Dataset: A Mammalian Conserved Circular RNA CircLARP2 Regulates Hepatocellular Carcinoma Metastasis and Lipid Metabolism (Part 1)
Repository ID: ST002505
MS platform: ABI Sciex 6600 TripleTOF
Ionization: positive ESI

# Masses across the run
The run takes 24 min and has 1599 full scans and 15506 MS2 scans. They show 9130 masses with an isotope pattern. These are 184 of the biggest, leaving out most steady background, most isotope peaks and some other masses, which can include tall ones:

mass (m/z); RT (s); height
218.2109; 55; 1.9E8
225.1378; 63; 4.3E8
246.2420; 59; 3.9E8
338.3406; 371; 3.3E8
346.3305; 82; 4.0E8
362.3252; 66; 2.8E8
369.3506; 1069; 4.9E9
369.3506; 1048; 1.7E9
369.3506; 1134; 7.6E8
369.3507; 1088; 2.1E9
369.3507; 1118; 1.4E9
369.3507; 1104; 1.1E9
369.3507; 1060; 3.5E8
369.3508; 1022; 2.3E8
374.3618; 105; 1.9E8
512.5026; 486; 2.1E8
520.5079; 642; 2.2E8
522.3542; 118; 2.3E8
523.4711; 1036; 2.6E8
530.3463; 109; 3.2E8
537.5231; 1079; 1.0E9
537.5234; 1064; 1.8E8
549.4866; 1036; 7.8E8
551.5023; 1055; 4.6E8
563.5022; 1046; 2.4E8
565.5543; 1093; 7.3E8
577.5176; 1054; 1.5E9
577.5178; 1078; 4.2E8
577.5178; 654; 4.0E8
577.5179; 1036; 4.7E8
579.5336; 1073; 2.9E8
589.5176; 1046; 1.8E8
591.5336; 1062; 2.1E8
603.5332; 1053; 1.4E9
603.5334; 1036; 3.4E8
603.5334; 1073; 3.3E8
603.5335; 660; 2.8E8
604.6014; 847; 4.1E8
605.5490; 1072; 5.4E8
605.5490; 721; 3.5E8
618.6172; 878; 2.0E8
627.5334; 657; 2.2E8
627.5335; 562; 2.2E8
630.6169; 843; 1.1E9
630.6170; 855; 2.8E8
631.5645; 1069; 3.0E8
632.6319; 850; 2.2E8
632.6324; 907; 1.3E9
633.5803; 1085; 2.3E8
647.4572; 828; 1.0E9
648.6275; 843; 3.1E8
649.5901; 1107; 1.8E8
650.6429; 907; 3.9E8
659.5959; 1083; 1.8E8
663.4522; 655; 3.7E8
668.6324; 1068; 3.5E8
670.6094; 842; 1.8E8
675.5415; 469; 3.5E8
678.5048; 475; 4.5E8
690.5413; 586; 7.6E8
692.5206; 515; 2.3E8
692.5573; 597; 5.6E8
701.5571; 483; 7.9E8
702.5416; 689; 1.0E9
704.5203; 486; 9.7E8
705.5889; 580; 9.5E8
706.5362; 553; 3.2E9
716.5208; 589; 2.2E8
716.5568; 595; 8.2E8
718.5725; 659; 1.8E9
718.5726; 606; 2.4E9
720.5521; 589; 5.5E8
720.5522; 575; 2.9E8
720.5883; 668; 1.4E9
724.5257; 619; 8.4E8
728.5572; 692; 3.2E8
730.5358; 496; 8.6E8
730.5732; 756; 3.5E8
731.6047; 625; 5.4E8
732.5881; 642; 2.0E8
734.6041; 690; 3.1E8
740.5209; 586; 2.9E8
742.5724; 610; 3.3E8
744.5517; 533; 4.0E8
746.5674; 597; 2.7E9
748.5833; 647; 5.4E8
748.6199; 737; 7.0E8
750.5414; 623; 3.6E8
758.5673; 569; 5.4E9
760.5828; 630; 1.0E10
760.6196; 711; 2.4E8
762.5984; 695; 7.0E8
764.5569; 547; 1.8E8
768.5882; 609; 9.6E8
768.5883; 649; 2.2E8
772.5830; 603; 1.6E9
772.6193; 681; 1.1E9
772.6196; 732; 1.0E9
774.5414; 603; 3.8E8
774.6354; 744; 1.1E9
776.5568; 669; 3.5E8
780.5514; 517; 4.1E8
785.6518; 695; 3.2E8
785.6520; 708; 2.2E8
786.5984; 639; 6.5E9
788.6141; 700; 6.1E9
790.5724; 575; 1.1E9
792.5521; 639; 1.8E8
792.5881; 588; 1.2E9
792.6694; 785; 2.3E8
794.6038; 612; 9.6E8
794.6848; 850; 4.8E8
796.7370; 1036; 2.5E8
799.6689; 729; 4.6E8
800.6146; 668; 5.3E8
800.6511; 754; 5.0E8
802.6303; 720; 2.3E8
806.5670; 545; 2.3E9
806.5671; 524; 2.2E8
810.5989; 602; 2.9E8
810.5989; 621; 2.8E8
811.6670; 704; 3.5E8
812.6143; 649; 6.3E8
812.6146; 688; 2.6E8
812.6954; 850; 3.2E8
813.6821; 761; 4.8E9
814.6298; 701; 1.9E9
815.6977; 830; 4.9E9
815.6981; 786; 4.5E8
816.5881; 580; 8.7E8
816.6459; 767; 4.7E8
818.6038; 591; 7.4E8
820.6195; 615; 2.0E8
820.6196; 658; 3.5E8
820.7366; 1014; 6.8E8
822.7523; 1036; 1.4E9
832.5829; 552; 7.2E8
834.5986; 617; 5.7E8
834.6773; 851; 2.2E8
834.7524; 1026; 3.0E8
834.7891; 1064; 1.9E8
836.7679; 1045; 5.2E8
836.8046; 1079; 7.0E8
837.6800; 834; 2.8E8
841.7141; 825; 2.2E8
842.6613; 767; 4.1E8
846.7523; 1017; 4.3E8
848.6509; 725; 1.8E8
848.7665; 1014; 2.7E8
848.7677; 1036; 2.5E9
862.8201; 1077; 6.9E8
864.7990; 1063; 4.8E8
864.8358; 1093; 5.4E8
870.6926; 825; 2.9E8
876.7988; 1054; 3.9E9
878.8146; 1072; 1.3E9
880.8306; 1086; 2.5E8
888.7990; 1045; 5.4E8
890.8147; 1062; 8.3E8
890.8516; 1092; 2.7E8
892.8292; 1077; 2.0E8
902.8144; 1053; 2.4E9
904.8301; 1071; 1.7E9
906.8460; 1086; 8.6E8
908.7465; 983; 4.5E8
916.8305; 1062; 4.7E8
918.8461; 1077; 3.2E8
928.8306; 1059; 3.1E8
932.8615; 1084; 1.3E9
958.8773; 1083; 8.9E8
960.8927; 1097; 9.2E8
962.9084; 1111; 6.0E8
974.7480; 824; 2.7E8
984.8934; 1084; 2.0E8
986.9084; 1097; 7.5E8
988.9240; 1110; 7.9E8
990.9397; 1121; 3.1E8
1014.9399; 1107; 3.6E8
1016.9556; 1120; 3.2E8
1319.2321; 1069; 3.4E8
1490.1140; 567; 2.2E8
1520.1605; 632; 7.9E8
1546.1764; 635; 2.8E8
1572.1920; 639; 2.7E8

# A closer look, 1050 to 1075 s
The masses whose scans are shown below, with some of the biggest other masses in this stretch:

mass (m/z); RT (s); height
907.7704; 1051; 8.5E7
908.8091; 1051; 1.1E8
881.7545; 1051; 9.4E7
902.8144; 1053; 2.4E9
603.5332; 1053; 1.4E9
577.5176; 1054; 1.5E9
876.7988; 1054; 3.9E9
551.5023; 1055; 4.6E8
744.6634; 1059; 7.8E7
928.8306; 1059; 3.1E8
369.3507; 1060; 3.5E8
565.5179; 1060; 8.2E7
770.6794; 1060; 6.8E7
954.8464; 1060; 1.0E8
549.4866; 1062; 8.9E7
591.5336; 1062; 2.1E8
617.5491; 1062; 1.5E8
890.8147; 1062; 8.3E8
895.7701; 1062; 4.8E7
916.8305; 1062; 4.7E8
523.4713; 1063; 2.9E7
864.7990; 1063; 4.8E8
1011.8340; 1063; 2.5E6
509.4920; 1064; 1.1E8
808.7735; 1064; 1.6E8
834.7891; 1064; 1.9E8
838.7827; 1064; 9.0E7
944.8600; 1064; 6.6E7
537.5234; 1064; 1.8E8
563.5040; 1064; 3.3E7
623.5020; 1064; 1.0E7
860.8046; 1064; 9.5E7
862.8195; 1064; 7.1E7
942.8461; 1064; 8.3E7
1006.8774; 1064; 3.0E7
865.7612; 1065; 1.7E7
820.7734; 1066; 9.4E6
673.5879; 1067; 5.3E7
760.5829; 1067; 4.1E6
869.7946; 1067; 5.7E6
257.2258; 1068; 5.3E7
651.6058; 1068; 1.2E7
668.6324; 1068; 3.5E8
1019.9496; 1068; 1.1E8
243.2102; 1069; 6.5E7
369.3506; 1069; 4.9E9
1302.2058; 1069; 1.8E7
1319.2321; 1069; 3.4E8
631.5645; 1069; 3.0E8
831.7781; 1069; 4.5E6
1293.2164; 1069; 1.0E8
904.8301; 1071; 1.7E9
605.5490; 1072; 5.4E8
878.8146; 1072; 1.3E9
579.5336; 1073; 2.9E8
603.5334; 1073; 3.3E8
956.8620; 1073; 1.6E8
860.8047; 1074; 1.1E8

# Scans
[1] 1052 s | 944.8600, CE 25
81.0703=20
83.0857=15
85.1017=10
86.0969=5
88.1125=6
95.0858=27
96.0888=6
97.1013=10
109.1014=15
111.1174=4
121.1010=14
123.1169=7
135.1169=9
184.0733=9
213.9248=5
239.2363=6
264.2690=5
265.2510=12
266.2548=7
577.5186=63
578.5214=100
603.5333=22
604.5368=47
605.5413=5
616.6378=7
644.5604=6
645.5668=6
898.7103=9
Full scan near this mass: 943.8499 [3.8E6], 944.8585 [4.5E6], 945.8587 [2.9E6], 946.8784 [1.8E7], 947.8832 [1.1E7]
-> Tentative composition C60H114NO6+. Estimated probability 0.85. Class: Glycerolipids. A better scan would help confirm this.
Fragment ions:
- 644.5604: C41H74NO4+
- 616.6378: C42H82NO+
- 603.5333: C39H71O4+
- 577.5186: C37H69O4+
- 264.2690: C18H34N+
- 239.2363: C16H31O+
- 135.1169: C10H15+
- 123.1169: C9H15+
- 121.1010: C9H13+
- 111.1174: C8H15+
- 109.1014: C8H13+
- 97.1013: C7H13+
- 95.0858: C7H11+
- 85.1017: C6H13+
- 83.0857: C6H11+
- 81.0703: C6H9+

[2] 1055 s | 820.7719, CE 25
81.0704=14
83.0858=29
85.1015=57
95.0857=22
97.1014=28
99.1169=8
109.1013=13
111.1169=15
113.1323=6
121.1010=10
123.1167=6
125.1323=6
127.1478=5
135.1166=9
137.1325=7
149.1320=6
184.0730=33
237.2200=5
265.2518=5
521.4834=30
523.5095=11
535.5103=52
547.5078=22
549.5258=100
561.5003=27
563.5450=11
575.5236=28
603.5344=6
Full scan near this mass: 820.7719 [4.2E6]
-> Best formula C52H98O5 as [M+NH4]+; not identified further.
Fragment ions:
- 549.5258: C36H69O3+
- 547.5078: C36H67O3+
- 535.5103: C35H67O3+
- 523.5095: C34H67O3+
- 265.2518: C18H33O+
- 149.1320: C11H17+
- 137.1325: C10H17+
- 135.1166: C10H15+
- 127.1478: C9H19+
- 125.1323: C9H17+
- 123.1167: C9H15+
- 121.1010: C9H13+
- 113.1323: C8H17+
- 111.1169: C8H15+
- 109.1013: C8H13+
- 99.1169: C7H15+
- 97.1014: C7H13+
- 95.0857: C7H11+
- 85.1015: C6H13+
- 83.0858: C6H11+
- 81.0704: C6H9+

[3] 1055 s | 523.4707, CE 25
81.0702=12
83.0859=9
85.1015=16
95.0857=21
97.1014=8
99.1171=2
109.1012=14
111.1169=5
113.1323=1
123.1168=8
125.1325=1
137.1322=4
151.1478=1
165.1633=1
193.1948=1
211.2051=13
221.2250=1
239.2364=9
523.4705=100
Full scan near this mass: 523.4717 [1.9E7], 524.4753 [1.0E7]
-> Tentative composition C33H63O4+. Estimated probability 0.66.
Fragment ions:
- 523.4705: C33H63O4+ (precursor)
- 239.2364: C16H31O+
- 211.2051: C14H27O+
- 193.1948: C14H25+
- 151.1478: C11H19+
- 137.1322: C10H17+
- 125.1325: C9H17+
- 123.1168: C9H15+
- 111.1169: C8H15+
- 109.1012: C8H13+
- 99.1171: C7H15+
- 97.1014: C7H13+
- 95.0857: C7H11+
- 85.1015: C6H13+
- 83.0859: C6H11+
- 81.0702: C6H9+

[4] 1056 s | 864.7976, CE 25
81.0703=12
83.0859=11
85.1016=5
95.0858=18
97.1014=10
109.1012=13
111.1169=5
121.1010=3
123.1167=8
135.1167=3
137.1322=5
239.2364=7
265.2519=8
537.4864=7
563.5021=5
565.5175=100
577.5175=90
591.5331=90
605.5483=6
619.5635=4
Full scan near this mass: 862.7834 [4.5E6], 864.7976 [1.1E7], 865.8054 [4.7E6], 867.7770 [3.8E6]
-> triacylglycerol; TG 51:1; C54H102O6; [M+NH4]+.
Fragment ions:
- 591.5331: C38H71O4+
- 563.5021: C36H67O4+
- 537.4864: C34H65O4+
- 265.2519: C18H33O+
- 239.2364: C16H31O+
- 137.1322: C10H17+
- 123.1167: C9H15+
- 111.1169: C8H15+
- 109.1012: C8H13+
- 97.1014: C7H13+
- 95.0858: C7H11+
- 85.1016: C6H13+
- 83.0859: C6H11+
- 81.0703: C6H9+

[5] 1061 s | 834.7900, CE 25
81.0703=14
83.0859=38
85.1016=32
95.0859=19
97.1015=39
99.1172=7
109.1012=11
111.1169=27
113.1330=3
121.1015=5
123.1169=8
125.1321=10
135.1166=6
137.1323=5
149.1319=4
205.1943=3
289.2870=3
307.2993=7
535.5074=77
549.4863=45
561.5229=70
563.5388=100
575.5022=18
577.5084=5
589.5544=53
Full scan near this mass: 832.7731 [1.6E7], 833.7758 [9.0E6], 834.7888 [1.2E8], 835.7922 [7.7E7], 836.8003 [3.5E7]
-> C53H104NO5+; most likely C53H100O5 as [M+NH4]+. No structure assigned. Estimated probability 0.98.
Fragment ions:
- 589.5544: C39H73O3+
- 563.5388: C37H71O3+
- 561.5229: C37H69O3+
- 549.4863: C35H65O4+
- 535.5074: C35H67O3+
- 307.2993: C21H39O+
- 137.1323: C10H17+
- 135.1166: C10H15+
- 125.1321: C9H17+
- 123.1169: C9H15+
- 121.1015: C9H13+
- 111.1169: C8H15+
- 109.1012: C8H13+
- 99.1172: C7H15+
- 97.1015: C7H13+
- 95.0859: C7H11+
- 85.1016: C6H13+
- 83.0859: C6H11+
- 81.0703: C6H9+

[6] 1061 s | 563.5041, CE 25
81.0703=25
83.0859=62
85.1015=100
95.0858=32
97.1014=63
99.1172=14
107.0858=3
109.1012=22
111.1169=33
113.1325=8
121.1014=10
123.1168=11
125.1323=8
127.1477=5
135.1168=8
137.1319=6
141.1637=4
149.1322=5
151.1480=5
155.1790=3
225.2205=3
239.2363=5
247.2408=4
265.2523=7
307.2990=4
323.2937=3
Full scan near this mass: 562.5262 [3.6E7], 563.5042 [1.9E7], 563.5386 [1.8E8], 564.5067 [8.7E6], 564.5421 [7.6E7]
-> C36H67O4+; most likely C36H68O5 as [M+H-H2O]+. No structure assigned. Estimated probability 0.91.
Fragment ions:
- 307.2990: C21H39O+
- 265.2523: C18H33O+
- 239.2363: C16H31O+
- 151.1480: C11H19+
- 149.1322: C11H17+
- 137.1319: C10H17+
- 135.1168: C10H15+
- 127.1477: C9H19+
- 125.1323: C9H17+
- 123.1168: C9H15+
- 121.1014: C9H13+
- 113.1325: C8H17+
- 111.1169: C8H15+
- 109.1012: C8H13+
- 99.1172: C7H15+
- 97.1014: C7H13+
- 95.0858: C7H11+
- 85.1015: C6H13+
- 83.0859: C6H11+
- 81.0703: C6H9+

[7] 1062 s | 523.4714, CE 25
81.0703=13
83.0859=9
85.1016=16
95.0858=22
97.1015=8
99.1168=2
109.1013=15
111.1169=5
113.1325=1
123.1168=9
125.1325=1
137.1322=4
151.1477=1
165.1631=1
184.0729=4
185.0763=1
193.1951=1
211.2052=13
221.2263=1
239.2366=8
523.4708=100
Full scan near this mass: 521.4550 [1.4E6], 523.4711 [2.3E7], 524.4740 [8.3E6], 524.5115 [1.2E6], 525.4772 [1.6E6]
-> Tentative composition C33H63O4+. Estimated probability 0.66.
Fragment ions:
- 523.4708: C33H63O4+ (precursor)
- 239.2366: C16H31O+
- 221.2263: C16H29+
- 211.2052: C14H27O+
- 193.1951: C14H25+
- 151.1477: C11H19+
- 137.1322: C10H17+
- 125.1325: C9H17+
- 123.1168: C9H15+
- 111.1169: C8H15+
- 109.1013: C8H13+
- 99.1168: C7H15+
- 97.1015: C7H13+
- 95.0858: C7H11+
- 85.1016: C6H13+
- 83.0859: C6H11+
- 81.0703: C6H9+

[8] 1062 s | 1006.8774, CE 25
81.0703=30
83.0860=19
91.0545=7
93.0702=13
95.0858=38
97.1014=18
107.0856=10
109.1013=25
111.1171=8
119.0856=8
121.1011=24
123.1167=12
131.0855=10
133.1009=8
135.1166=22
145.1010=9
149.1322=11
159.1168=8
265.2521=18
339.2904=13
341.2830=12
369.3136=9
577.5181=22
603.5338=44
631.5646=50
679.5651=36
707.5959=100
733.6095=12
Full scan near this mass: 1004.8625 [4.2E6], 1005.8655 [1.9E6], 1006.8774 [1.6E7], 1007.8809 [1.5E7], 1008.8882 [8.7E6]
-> Lipid: TG 62:7 (C65H112O6, [M+NH4]+).
Fragment ions:
- 707.5959: C47H79O4+
- 679.5651: C45H75O4+
- 631.5646: C41H75O4+
- 603.5338: C39H71O4+
- 577.5181: C37H69O4+
- 339.2904: C21H39O3+
- 265.2521: C18H33O+
- 159.1168: C12H15+
- 149.1322: C11H17+
- 145.1010: C11H13+
- 135.1166: C10H15+
- 133.1009: C10H13+
- 131.0855: C10H11+
- 123.1167: C9H15+
- 121.1011: C9H13+
- 119.0856: C9H11+
- 111.1171: C8H15+
- 109.1013: C8H13+
- 107.0856: C8H11+
- 97.1014: C7H13+
- 95.0858: C7H11+
- 93.0702: C7H9+
- 91.0545: C7H7+
- 83.0860: C6H11+
- 81.0703: C6H9+

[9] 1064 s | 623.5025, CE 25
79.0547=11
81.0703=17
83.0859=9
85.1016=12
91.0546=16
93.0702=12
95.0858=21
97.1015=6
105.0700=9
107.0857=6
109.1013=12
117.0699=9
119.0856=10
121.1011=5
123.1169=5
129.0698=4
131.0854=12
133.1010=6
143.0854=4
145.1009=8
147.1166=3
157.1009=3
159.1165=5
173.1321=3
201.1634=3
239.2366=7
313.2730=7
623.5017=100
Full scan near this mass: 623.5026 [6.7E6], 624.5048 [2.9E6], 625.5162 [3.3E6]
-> C41H67O4+; most likely C41H68O5 as [M+H-H2O]+. No structure assigned. Estimated probability 0.94. Class: Glycerolipids.
Fragment ions:
- 623.5017: C41H67O4+ (precursor)
- 313.2730: C19H37O3+
- 239.2366: C16H31O+
- 201.1634: C15H21+
- 173.1321: C13H17+
- 159.1165: C12H15+
- 157.1009: C12H13+
- 147.1166: C11H15+
- 145.1009: C11H13+
- 143.0854: C11H11+
- 133.1010: C10H13+
- 131.0854: C10H11+
- 129.0698: C10H9+
- 123.1169: C9H15+
- 121.1011: C9H13+
- 119.0856: C9H11+
- 117.0699: C9H9+
- 109.1013: C8H13+
- 107.0857: C8H11+
- 105.0700: C8H9+
- 97.1015: C7H13+
- 95.0858: C7H11+
- 93.0702: C7H9+
- 91.0546: C7H7+
- 85.1016: C6H13+
- 83.0859: C6H11+
- 81.0703: C6H9+
- 79.0547: C6H7+

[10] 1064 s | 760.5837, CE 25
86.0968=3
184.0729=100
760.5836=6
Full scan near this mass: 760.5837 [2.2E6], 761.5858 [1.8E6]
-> C42H83NO8P+; most likely C42H82NO8P as [M+H]+. No structure assigned. Estimated probability 0.94.
Fragment ions:
- 760.5836: C42H83NO8P+ (precursor)
- 184.0729: C5H15NO4P+

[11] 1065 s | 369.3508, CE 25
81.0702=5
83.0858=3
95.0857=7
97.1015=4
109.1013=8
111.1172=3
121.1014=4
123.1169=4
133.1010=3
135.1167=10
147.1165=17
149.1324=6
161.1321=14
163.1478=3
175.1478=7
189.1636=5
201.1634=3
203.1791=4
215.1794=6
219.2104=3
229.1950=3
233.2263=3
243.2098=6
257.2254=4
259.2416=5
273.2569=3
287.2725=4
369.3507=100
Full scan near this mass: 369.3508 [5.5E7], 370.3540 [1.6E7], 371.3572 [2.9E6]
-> Ion formula C27H45+; adduct and structure open. May be an in-source fragment. Estimated probability 1.00.
Fragment ions:
- 369.3507: C27H45+ (precursor)
- 273.2569: C20H33+ (loss of C7H12)
- 259.2416: C19H31+ (loss of C8H14)
- 233.2263: C17H29+ (loss of C10H16)
- 229.1950: C17H25+ (loss of C10H20)
- 219.2104: C16H27+ (loss of C11H18)
- 215.1794: C16H23+ (loss of C11H22)
- 203.1791: C15H23+ (loss of C12H22)
- 201.1634: C15H21+ (loss of C12H24)
- 189.1636: C14H21+ (loss of C13H24)
- 175.1478: C13H19+ (loss of C14H26)
- 163.1478: C12H19+
- 161.1321: C12H17+
- 149.1324: C11H17+
- 147.1165: C11H15+
- 135.1167: C10H15+
- 133.1010: C10H13+
- 123.1169: C9H15+
- 121.1014: C9H13+
- 111.1172: C8H15+
- 109.1013: C8H13+
- 97.1015: C7H13+
- 95.0857: C7H11+
- 83.0858: C6H11+
- 81.0702: C6H9+

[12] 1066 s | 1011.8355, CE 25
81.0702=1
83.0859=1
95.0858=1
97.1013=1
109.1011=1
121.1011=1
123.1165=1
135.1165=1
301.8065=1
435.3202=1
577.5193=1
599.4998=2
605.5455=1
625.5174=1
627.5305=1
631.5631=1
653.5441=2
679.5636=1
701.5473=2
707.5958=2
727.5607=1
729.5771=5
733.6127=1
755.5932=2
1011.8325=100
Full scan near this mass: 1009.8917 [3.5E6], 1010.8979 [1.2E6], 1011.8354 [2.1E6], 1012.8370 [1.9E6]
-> Comes out with scan 8, and the two masses fit one molecule, C65H112O6, as [M+NH4]+ there and [M+Na]+ here. So this ion is probably C65H112NaO6+.
Fragment ions:
- 1011.8325: C65H112NaO6+ (precursor)
- 755.5932: C49H80NaO4+
- 701.5473: C45H74NaO4+
- 679.5636: C43H76NaO4+
- 631.5631: C39H76NaO4+
- 625.5174: C39H70NaO4+
- 599.4998: C37H68NaO4+
- 577.5193: C37H69O4+
- 135.1165: C10H15+
- 123.1165: C9H15+
- 121.1011: C9H13+
- 109.1011: C8H13+
- 97.1013: C7H13+
- 95.0858: C7H11+
- 83.0859: C6H11+
- 81.0702: C6H9+

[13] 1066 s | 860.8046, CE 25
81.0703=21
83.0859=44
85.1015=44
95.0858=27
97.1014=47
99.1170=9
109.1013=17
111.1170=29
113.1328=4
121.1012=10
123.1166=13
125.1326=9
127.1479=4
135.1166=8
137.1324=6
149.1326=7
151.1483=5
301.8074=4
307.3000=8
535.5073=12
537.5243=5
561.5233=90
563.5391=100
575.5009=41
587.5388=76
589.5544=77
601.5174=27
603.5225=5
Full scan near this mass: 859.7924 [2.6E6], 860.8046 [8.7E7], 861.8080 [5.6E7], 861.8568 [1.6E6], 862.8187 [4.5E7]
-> C55H102O5, [M+NH4]+: TG O-52:3 or an isomer (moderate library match).
Fragment ions:
- 589.5544: C39H73O3+
- 587.5388: C39H71O3+
- 563.5391: C37H71O3+
- 561.5233: C37H69O3+
- 307.3000: C21H39O+
- 97.1014: C7H13+
- 83.0859: C6H11+
- 81.0703: C6H9+

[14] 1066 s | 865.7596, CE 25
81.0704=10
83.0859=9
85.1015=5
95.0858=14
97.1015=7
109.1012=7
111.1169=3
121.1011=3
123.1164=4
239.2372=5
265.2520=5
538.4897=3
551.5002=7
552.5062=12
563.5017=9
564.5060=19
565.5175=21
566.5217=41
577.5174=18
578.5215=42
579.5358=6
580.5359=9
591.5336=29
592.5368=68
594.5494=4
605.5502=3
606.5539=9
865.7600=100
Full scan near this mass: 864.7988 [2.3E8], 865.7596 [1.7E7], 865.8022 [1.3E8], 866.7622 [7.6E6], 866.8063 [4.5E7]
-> Elutes with scan 13, and together they fit one molecule, C55H102O5, as [M+NH4]+ there and [M+Na]+ here. The ion is then C55H102NaO5+.

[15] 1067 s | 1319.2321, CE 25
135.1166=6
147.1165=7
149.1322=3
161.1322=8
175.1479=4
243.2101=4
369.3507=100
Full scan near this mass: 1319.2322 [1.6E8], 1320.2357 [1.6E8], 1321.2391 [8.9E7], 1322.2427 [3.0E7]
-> A weak lead: CE 18:1, C45H78O2, [2M+NH4]+. This ion alone may not settle the call. Estimated probability 0.54.
Fragment ions:
- 369.3507: C27H45+
- 243.2101: C18H27+
- 175.1479: C13H19+
- 161.1322: C12H17+
- 147.1165: C11H15+
- 135.1166: C10H15+

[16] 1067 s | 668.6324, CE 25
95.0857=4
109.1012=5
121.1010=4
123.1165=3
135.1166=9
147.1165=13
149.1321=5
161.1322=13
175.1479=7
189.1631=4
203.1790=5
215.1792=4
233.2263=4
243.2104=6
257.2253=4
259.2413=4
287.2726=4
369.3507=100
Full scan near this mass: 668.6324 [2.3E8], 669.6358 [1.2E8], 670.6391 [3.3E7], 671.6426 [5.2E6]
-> Appears at about the same time as scan 15, and together they fit one molecule, C45H78O2, as [2M+NH4]+ there and [M+NH4]+ here. Lipid: CE 18:1 (C45H78O2, [M+NH4]+).
Fragment ions:
- 369.3507: C27H45+
- 287.2726: C21H35+
- 259.2413: C19H31+
- 243.2104: C18H27+
- 233.2263: C17H29+
- 215.1792: C16H23+
- 203.1790: C15H23+
- 175.1479: C13H19+
- 161.1322: C12H17+
- 149.1321: C11H17+
- 147.1165: C11H15+
- 135.1166: C10H15+
- 109.1012: C8H13+

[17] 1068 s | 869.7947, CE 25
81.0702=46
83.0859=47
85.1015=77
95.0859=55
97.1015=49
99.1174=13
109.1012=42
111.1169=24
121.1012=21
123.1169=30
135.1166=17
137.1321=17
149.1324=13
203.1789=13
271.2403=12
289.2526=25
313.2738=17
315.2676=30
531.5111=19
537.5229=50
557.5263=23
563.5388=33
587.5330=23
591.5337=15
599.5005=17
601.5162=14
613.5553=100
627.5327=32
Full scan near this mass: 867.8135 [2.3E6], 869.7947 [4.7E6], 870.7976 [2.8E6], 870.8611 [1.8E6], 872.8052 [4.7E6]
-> Tentative composition C57H105O5+. This ion alone may not settle the call. Estimated probability 0.55.
Fragment ions:
- 613.5553: C41H73O3+
- 591.5337: C38H71O4+
- 563.5388: C37H71O3+
- 537.5229: C35H69O3+
- 315.2676: C22H35O+
- 313.2738: C19H37O3+
- 289.2526: C20H33O+
- 203.1789: C15H23+
- 149.1324: C11H17+
- 137.1321: C10H17+
- 135.1166: C10H15+
- 123.1169: C9H15+
- 121.1012: C9H13+
- 111.1169: C8H15+
- 109.1012: C8H13+
- 99.1174: C7H15+
- 97.1015: C7H13+
- 95.0859: C7H11+
- 85.1015: C6H13+
- 83.0859: C6H11+
- 81.0702: C6H9+

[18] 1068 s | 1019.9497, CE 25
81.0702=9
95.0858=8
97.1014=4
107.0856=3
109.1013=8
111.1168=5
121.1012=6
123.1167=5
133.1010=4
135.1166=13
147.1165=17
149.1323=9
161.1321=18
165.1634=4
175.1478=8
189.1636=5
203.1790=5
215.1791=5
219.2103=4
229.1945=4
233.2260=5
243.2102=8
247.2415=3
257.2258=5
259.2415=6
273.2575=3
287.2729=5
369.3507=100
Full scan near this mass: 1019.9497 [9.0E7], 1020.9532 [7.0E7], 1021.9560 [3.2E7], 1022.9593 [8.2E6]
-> Small ions: 161.1321 C12H17+, 149.1323 C11H17+, 147.1165 C11H15+, 135.1166 C10H15+, 121.1012 C9H13+, 109.1013 C8H13+, 95.0858 C7H11+, 81.0702 C6H9+.

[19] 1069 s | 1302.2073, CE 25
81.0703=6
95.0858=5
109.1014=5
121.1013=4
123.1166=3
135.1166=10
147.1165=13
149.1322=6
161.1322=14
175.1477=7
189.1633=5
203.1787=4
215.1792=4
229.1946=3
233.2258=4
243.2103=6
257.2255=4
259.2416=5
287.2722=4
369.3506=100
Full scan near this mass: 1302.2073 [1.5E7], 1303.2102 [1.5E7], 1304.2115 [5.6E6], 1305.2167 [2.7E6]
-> Comes out with scan 16, and the two masses fit one molecule, C45H78O2, as [M+NH4]+ there and [2M+H]+ here. That would make the ion C90H157O4+.
Fragment ions:
- 369.3506: C27H45+
- 259.2416: C19H31+
- 243.2103: C18H27+
- 233.2258: C17H29+
- 215.1792: C16H23+
- 189.1633: C14H21+
- 175.1477: C13H19+
- 161.1322: C12H17+
- 149.1322: C11H17+
- 147.1165: C11H15+
- 135.1166: C10H15+
- 109.1014: C8H13+
- 95.0858: C7H11+
- 81.0703: C6H9+

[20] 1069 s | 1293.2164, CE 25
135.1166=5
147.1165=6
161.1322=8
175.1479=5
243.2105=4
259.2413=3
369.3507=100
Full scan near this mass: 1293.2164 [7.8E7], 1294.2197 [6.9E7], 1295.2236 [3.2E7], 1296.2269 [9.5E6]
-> Small ions: 161.1322 C12H17+, 147.1165 C11H15+, 135.1166 C10H15+.

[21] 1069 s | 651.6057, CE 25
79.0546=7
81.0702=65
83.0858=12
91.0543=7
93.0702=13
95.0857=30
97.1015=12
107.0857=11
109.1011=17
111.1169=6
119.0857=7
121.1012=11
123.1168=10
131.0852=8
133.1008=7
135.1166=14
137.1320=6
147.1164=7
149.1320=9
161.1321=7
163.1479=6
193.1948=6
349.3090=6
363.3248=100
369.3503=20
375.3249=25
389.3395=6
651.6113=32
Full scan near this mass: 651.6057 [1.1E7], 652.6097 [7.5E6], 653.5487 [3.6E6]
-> Comes out with scan 16, and together they fit one molecule, C45H78O2, as [M+NH4]+ there and [M+H]+ here. That would make the ion C45H79O2+.
Fragment ions:
- 651.6113: C45H79O2+ (precursor)
- 375.3249: C25H43O2+
- 193.1948: C14H25+
- 163.1479: C12H19+
- 161.1321: C12H17+
- 149.1320: C11H17+
- 147.1164: C11H15+
- 137.1320: C10H17+
- 135.1166: C10H15+
- 133.1008: C10H13+
- 131.0852: C10H11+
- 123.1168: C9H15+
- 121.1012: C9H13+
- 119.0857: C9H11+
- 111.1169: C8H15+
- 109.1011: C8H13+
- 107.0857: C8H11+
- 97.1015: C7H13+
- 95.0857: C7H11+
- 93.0702: C7H9+
- 91.0543: C7H7+
- 83.0858: C6H11+
- 81.0702: C6H9+
- 79.0546: C6H7+

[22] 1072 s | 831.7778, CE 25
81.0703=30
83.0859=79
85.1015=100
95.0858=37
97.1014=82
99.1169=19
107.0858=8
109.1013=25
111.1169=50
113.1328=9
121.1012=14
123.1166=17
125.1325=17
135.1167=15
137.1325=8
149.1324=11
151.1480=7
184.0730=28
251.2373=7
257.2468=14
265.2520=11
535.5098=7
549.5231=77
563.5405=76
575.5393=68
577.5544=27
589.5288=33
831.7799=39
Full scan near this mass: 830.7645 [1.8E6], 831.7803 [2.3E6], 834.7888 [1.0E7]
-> Tentative composition C54H103O5+.
Fragment ions:
- 831.7799: C54H103O5+ (precursor)
- 577.5544: C38H73O3+
- 575.5393: C38H71O3+
- 563.5405: C37H71O3+
- 549.5231: C36H69O3+
- 535.5098: C35H67O3+
- 265.2520: C18H33O+
- 257.2468: C16H33O2+
- 251.2373: C17H31O+
- 151.1480: C11H19+
- 149.1324: C11H17+
- 137.1325: C10H17+
- 135.1167: C10H15+
- 125.1325: C9H17+
- 123.1166: C9H15+
- 121.1012: C9H13+
- 113.1328: C8H17+
- 111.1169: C8H15+
- 109.1013: C8H13+
- 107.0858: C8H11+
- 99.1169: C7H15+
- 97.1014: C7H13+
- 95.0858: C7H11+
- 85.1015: C6H13+
- 83.0859: C6H11+
- 81.0703: C6H9+

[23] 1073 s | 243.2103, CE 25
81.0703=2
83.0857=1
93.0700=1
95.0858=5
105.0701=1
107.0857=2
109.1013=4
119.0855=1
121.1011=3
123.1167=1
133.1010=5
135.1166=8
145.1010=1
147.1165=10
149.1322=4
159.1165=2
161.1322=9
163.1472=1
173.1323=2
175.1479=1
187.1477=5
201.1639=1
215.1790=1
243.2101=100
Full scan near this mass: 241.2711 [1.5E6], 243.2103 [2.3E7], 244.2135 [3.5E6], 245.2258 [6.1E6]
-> Ion formula C18H27+; adduct and structure open. Estimated probability 1.00.
Fragment ions:
- 243.2101: C18H27+ (precursor)
- 215.1790: C16H23+ (loss of C2H4)
- 201.1639: C15H21+ (loss of C3H6)
- 187.1477: C14H19+ (loss of C4H8)
- 175.1479: C13H19+ (loss of C5H8)
- 173.1323: C13H17+ (loss of C5H10)
- 161.1322: C12H17+ (loss of C6H10)
- 159.1165: C12H15+ (loss of C6H12)
- 149.1322: C11H17+ (loss of C7H10)
- 147.1165: C11H15+ (loss of C7H12)
- 145.1010: C11H13+ (loss of C7H14)
- 135.1166: C10H15+ (loss of C8H12)
- 133.1010: C10H13+ (loss of C8H14)
- 123.1167: C9H15+ (loss of C9H12)
- 121.1011: C9H13+ (loss of C9H14)
- 119.0855: C9H11+ (loss of C9H16)
- 109.1013: C8H13+ (loss of C10H14)
- 107.0857: C8H11+ (loss of C10H16)
- 105.0701: C8H9+ (loss of C10H18)
- 95.0858: C7H11+ (loss of C11H16)
- 93.0700: C7H9+ (loss of C11H18)
- 83.0857: C6H11+ (loss of C12H16)
- 81.0703: C6H9+ (loss of C12H18)

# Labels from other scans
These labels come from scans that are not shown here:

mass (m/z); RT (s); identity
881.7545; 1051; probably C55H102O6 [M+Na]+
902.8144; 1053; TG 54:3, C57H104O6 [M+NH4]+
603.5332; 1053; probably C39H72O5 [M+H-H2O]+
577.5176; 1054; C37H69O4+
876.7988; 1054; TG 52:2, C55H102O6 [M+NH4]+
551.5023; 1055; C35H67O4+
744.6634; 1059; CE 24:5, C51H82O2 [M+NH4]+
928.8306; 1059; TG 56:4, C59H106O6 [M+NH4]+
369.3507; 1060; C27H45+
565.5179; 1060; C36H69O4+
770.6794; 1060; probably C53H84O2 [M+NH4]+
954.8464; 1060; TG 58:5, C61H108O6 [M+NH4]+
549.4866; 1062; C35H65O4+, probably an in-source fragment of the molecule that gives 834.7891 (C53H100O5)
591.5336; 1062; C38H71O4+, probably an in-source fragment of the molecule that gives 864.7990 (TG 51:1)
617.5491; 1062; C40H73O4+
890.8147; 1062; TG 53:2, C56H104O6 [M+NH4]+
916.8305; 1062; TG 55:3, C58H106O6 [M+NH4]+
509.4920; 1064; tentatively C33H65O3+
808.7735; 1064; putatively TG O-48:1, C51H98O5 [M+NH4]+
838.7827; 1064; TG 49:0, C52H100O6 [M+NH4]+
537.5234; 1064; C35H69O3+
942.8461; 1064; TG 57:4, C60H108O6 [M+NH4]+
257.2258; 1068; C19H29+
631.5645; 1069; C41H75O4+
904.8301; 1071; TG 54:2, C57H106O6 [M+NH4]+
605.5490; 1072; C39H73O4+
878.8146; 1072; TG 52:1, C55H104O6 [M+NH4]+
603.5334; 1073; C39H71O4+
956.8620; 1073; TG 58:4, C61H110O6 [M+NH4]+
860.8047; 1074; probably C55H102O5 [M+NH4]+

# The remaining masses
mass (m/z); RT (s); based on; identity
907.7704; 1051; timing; probably [M+Na]+ of the molecule that gives 902.8144 (TG 54:3)
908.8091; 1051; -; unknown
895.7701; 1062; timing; probably [M+Na]+ of the molecule that gives 890.8147 (TG 53:2)
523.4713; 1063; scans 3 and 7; tentatively C33H63O4+
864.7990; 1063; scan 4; TG 51:1, C54H102O6 [M+NH4]+
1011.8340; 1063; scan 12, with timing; probably [M+Na]+ of the molecule that gives 1006.8774 (TG 62:7)
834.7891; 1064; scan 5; probably C53H100O5 [M+NH4]+
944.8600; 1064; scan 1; tentatively C60H114NO6+
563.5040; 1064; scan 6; probably C36H68O5 [M+H-H2O]+
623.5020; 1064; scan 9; probably C41H68O5 [M+H-H2O]+
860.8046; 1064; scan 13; tentatively TG O-52:3 or an isomer, C55H102O5 [M+NH4]+
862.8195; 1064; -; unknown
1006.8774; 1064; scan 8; TG 62:7, C65H112O6 [M+NH4]+
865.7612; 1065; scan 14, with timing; probably [M+Na]+ of the molecule that gives 860.8046 (tentatively TG O-52:3 or an isomer)
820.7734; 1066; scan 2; probably C52H98O5 [M+NH4]+
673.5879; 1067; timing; probably [M+Na]+ of the molecule that gives 668.6324 (CE 18:1)
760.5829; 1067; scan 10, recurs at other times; probably C42H82NO8P [M+H]+ (perhaps background, or a peak's tail)
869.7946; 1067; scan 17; tentatively C57H105O5+
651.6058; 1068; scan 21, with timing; probably [M+H]+ of the molecule that gives 668.6324 (CE 18:1)
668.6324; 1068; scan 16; CE 18:1, C45H78O2 [M+NH4]+
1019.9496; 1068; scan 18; unknown
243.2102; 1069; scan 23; C18H27+
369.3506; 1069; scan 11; C27H45+
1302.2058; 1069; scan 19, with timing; probably [2M+H]+ of the molecule that gives 668.6324 (CE 18:1)
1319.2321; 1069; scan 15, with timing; probably [2M+NH4]+ of the molecule that gives 668.6324 (CE 18:1)
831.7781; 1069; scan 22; tentatively C54H103O5+
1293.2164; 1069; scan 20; unknown
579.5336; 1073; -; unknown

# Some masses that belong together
- At 1053 s, 2 masses probably come from one molecule, TG 54:3 (C57H104O6): 902.8144 [M+NH4]+ and 907.7704 [M+Na]+.
- At 1062 s, 2 masses probably come from one molecule, TG 53:2 (C56H104O6): 890.8147 [M+NH4]+ and 895.7701 [M+Na]+.
- At 1063 s, 2 masses probably come from one molecule, TG 51:1 (C54H102O6): 864.7990 [M+NH4]+ and 591.5336 fragment.
- At 1064 s, 2 masses probably come from one molecule, C53H100O5: 834.7891 [M+NH4]+ and 549.4866 fragment.
- At 1064 s, 2 masses probably come from one molecule, TG 62:7 (C65H112O6): 1006.8774 [M+NH4]+ and 1011.8340 [M+Na]+.
- At 1064 s, 2 masses probably come from one molecule, tentatively TG O-52:3 or an isomer (C55H102O5): 860.8046 [M+NH4]+ and 865.7612 [M+Na]+.
- At 1068 s, 5 masses probably come from one molecule, CE 18:1 (C45H78O2): 668.6324 [M+NH4]+, 651.6058 [M+H]+, 673.5879 [M+Na]+, 1302.2058 [2M+H]+ and 1319.2321 [2M+NH4]+.